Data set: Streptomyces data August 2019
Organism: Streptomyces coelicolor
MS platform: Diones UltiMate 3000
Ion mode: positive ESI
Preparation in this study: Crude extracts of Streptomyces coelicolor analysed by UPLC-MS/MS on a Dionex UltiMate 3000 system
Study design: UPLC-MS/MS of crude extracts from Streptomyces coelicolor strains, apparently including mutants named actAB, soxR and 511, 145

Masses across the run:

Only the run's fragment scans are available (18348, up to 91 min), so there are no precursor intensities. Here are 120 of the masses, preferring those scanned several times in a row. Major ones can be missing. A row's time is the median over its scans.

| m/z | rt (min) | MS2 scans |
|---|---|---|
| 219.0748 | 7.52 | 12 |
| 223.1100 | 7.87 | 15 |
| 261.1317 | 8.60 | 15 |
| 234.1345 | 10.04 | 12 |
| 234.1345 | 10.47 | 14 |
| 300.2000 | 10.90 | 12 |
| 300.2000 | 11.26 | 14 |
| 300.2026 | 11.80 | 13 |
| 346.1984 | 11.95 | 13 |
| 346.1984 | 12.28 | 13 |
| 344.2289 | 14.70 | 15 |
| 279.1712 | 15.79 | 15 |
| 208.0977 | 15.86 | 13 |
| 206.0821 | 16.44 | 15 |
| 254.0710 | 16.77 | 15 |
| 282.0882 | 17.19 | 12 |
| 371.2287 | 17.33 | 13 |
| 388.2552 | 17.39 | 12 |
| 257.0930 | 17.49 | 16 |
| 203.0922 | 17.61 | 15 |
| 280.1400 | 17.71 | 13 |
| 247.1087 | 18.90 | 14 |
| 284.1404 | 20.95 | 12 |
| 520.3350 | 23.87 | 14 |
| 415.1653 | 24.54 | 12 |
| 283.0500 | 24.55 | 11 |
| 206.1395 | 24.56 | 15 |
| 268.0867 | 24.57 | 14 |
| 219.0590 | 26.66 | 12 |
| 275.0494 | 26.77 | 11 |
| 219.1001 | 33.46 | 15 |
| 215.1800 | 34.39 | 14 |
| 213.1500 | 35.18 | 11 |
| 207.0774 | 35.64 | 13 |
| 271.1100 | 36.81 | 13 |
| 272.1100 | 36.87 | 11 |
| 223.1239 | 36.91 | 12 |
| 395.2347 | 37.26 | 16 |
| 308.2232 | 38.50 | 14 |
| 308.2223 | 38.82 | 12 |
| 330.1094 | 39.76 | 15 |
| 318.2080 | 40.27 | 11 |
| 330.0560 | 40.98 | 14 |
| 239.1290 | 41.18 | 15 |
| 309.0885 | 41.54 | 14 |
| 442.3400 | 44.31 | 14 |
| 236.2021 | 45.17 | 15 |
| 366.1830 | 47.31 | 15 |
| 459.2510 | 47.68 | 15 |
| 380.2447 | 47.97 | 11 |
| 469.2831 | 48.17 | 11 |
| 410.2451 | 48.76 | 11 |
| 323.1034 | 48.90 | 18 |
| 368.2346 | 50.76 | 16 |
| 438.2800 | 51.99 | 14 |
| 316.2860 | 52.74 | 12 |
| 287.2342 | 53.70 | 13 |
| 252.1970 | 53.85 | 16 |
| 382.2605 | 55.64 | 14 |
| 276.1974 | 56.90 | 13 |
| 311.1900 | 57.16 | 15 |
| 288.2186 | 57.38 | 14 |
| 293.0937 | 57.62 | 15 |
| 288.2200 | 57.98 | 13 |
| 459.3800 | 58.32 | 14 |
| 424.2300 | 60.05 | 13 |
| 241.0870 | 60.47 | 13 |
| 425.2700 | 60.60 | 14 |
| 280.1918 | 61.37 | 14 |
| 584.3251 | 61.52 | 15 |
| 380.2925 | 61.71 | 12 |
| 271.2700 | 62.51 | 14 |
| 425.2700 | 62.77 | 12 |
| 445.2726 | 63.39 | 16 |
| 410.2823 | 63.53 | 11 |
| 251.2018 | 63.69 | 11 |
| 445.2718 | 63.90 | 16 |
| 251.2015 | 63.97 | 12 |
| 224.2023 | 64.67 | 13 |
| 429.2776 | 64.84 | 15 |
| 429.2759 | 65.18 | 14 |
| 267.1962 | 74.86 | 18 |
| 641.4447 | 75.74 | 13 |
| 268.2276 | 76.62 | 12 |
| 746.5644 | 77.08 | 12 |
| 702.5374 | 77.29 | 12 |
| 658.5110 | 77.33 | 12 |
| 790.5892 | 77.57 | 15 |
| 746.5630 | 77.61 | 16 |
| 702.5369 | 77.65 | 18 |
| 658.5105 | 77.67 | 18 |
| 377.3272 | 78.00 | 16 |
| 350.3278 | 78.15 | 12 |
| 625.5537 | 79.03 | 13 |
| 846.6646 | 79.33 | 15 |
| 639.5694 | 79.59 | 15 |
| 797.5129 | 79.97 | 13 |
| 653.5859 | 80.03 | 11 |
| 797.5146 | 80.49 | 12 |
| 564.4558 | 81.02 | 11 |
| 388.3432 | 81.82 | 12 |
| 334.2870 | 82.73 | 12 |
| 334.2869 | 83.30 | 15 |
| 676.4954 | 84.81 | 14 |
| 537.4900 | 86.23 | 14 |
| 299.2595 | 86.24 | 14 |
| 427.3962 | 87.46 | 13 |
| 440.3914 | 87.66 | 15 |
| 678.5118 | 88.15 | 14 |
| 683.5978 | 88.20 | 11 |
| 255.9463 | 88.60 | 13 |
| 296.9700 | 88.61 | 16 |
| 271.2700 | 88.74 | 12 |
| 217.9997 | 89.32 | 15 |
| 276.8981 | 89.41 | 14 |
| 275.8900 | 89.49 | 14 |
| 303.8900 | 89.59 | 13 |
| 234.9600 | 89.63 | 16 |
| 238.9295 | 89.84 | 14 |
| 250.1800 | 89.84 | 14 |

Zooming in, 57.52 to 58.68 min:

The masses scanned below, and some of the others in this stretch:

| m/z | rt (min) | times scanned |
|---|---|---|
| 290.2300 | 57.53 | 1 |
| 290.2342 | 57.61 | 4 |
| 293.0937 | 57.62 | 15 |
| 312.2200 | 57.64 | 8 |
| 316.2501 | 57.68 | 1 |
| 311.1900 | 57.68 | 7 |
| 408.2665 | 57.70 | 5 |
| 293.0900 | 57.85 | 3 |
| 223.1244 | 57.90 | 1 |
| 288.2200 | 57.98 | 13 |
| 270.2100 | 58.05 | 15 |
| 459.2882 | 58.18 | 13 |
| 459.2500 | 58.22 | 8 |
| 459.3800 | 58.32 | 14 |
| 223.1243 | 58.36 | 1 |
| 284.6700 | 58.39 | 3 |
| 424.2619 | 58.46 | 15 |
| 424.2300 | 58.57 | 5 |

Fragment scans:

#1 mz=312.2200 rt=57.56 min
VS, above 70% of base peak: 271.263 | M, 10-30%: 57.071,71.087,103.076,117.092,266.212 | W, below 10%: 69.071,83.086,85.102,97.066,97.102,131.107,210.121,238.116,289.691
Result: Fragments with one fitting formula: 103.076 C5H11O2+, 71.087 C5H11+.

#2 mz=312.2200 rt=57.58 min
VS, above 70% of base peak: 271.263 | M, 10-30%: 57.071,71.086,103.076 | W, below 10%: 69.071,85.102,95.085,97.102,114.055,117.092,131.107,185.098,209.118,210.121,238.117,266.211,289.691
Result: Fragments with one fitting formula: 103.076 C5H11O2+, 71.086 C5H11+.

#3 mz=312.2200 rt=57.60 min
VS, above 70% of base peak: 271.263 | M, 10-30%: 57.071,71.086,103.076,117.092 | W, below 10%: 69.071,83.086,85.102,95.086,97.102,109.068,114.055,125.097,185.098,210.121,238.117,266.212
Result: Fragments with one fitting formula: 103.076 C5H11O2+, 71.086 C5H11+.

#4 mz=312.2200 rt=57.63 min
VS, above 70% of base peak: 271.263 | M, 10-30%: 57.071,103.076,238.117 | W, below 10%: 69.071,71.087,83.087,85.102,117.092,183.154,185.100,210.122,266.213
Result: Fragments with one fitting formula: 103.076 C5H11O2+, 57.071 C4H9+.

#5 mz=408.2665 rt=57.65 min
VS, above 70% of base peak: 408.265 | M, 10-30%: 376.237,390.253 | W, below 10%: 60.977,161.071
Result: Best ion formula, uncertain: C25H34N3O2+. This scan alone may not settle the call.

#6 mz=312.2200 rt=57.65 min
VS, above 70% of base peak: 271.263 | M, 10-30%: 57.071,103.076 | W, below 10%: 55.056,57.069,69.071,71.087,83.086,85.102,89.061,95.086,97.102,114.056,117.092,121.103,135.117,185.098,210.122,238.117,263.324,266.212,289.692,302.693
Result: Fragments with one fitting formula: 103.076 C5H11O2+, 71.087 C5H11+.

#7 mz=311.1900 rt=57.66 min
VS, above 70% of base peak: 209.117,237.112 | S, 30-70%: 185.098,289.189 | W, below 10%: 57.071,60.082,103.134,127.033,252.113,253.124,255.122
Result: Fragments with one fitting formula: 60.082 C3H10N+, 57.071 C4H9+.

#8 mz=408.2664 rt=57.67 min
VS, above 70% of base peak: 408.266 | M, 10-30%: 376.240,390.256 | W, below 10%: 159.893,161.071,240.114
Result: Likely formula C25H33N3O2 ([M+H]+, ion C25H34N3O2+). This scan alone may not settle the call.
Chance of each structure for C25H33N3O2 [M+H]+: Premarineosin A, COC1=CC(c2ccc[nH]2)=NC12OC(C)CC1CCCCCCCc3ccc([nH]3)C12 (0.27); COC1=CC(c2ccc[nH]2)=NC1=Cc1ccc(CCCCCCCCCC(C)=O)[nH]1 (0.05); other (0.68)
Peaks: 408.266 C25H34N3O2+ (precursor); 390.256 C25H32N3O+ (H2O lost); 376.240 C24H30N3O+ (CH4O lost); 240.114 C14H14N3O+ (C11H20O lost); 161.071 C9H9N2O+

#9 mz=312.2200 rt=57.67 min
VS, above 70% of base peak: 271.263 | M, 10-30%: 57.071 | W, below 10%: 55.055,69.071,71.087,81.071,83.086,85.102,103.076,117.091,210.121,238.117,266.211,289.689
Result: Fragments with one fitting formula: 103.076 C5H11O2+, 71.087 C5H11+, 69.071 C5H9+.

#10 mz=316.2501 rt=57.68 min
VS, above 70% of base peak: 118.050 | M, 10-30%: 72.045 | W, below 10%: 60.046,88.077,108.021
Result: Best ion formula, uncertain: C17H34NO4+.
Peaks: 118.050 C4H8NO3+ (C13H26O lost); 72.045 C3H6NO+; 60.046 C2H6NO+

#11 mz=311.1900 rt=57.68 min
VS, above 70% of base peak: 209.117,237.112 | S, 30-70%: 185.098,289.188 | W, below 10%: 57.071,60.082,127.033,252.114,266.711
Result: Fragments with one fitting formula: 60.082 C3H10N+, 57.071 C4H9+.

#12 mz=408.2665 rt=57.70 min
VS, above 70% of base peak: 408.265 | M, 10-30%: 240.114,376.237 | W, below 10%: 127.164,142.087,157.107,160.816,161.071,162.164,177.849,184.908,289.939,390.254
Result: Best ion formula, uncertain: C25H34N3O2+. This scan alone may not settle the call.

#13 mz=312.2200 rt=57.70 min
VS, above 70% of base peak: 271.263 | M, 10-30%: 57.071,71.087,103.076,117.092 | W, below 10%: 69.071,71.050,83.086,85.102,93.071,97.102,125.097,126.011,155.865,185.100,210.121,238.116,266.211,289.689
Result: Fragments with one fitting formula: 103.076 C5H11O2+, 71.087 C5H11+.

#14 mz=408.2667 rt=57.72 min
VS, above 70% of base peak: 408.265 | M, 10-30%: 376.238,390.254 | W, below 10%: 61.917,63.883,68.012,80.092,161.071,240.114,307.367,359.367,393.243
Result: Best ion formula, uncertain: C25H34N3O2+. This scan alone may not settle the call.

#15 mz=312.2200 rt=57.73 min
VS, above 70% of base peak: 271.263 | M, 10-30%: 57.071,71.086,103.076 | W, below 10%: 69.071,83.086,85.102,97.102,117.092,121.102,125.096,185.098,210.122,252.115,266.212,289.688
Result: Fragments with one fitting formula: 103.076 C5H11O2+, 71.086 C5H11+.

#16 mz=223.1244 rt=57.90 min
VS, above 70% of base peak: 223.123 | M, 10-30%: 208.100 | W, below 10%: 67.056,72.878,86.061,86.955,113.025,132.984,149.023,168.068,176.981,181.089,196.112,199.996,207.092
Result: Likely formula C15H14N2 ([M+H]+, ion C15H15N2+). This scan alone may not settle the call.
Peaks: 223.123 C15H15N2+ (precursor); 208.100 C14H12N2+•; 207.092 C14H11N2+ (CH4 lost); 196.112 C14H14N+ (HCN lost); 181.089 C13H11N+•

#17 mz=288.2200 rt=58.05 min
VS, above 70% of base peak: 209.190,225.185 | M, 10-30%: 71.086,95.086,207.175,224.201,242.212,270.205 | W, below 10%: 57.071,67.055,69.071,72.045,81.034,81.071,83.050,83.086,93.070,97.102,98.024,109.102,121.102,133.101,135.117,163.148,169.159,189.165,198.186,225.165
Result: Fragments with one fitting formula: 109.102 C8H13+, 95.086 C7H11+, 83.086 C6H11+, 81.071 C6H9+, 71.086 C5H11+, 69.071 C5H9+, 67.055 C5H7+.

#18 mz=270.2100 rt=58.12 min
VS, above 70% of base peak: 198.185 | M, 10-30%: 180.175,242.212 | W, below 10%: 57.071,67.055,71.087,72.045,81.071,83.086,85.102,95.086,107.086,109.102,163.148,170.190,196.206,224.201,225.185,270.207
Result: Likely formula C15H27NO3 ([M+H]+, ion C15H28NO3+).
Peaks: 270.207 C15H28NO3+ (precursor); 198.185 C12H24NO+ (C3H4O2 lost); 196.206 C13H26N+ (C2H2O3 lost); 163.148 C12H19+ (C3H9NO3 lost); 109.102 C8H13+ (C7H15NO3 lost); 107.086 C8H11+ (C7H17NO3 lost); 95.086 C7H11+ (C8H17NO3 lost); 81.071 C6H9+ (C9H19NO3 lost); 72.045 C3H6NO+ (C12H22O2 lost); 57.071 C4H9+

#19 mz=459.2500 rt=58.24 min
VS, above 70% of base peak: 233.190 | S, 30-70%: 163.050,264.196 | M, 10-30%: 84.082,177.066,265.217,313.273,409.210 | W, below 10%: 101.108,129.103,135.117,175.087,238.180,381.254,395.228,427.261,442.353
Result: Fragments with one fitting formula: 129.103 C6H13N2O+, 84.082 C5H10N+. Often a marker: 84.082 (lysine or pipecolate immonium); isomers are possible.

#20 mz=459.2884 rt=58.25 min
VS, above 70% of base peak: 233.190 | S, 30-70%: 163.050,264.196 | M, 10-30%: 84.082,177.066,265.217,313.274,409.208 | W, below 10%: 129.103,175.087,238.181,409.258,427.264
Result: Fragments with one fitting formula: 84.082 C5H10N+.

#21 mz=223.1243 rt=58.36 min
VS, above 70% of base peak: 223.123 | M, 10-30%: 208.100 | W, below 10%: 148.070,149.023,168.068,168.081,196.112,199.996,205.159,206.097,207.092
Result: Likely formula C15H14N2 ([M+H]+, ion C15H15N2+). This scan alone may not settle the call.
Peaks: 223.123 C15H15N2+ (precursor); 208.100 C14H12N2+•; 206.097 C15H12N+ (NH3 lost); 196.112 C14H14N+ (HCN lost); 168.081 C12H10N+ (C3H5N lost)

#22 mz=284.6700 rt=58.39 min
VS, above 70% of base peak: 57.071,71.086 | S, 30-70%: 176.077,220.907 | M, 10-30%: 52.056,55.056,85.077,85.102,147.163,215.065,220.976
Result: Fragments with one fitting formula: 71.086 C5H11+.

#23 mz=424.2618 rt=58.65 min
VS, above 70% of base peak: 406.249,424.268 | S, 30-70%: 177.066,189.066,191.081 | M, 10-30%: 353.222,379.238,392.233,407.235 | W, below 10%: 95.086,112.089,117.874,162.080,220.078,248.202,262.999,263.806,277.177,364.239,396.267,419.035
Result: Mass differences fit NH3 to 407.235. Fragments with one fitting formula: 95.086 C7H11+.

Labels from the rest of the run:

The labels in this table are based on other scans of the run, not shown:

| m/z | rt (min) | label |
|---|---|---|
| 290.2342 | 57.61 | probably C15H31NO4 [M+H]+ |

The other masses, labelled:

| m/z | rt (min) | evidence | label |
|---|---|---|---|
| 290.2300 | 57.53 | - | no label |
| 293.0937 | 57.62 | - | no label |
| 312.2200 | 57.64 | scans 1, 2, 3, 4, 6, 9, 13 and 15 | no label |
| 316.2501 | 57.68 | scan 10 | tentatively C17H34NO4+ |
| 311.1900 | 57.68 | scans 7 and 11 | no label |
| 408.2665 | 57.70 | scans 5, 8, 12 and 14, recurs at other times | probably C25H33N3O2 [M+H]+ (perhaps background, or a peak's tail) |
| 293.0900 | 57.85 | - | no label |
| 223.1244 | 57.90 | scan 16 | probably C15H14N2 [M+H]+ |
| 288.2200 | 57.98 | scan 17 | no label |
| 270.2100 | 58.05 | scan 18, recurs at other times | probably C15H27NO3 [M+H]+ (perhaps background, or a peak's tail) |
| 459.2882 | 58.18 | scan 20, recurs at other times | no label (perhaps background, or a peak's tail) |
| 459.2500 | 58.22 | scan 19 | no label |
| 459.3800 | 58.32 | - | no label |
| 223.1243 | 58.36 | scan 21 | probably C15H14N2 [M+H]+ |
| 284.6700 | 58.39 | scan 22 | no label |
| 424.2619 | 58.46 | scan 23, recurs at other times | no label (perhaps background, or a peak's tail) |
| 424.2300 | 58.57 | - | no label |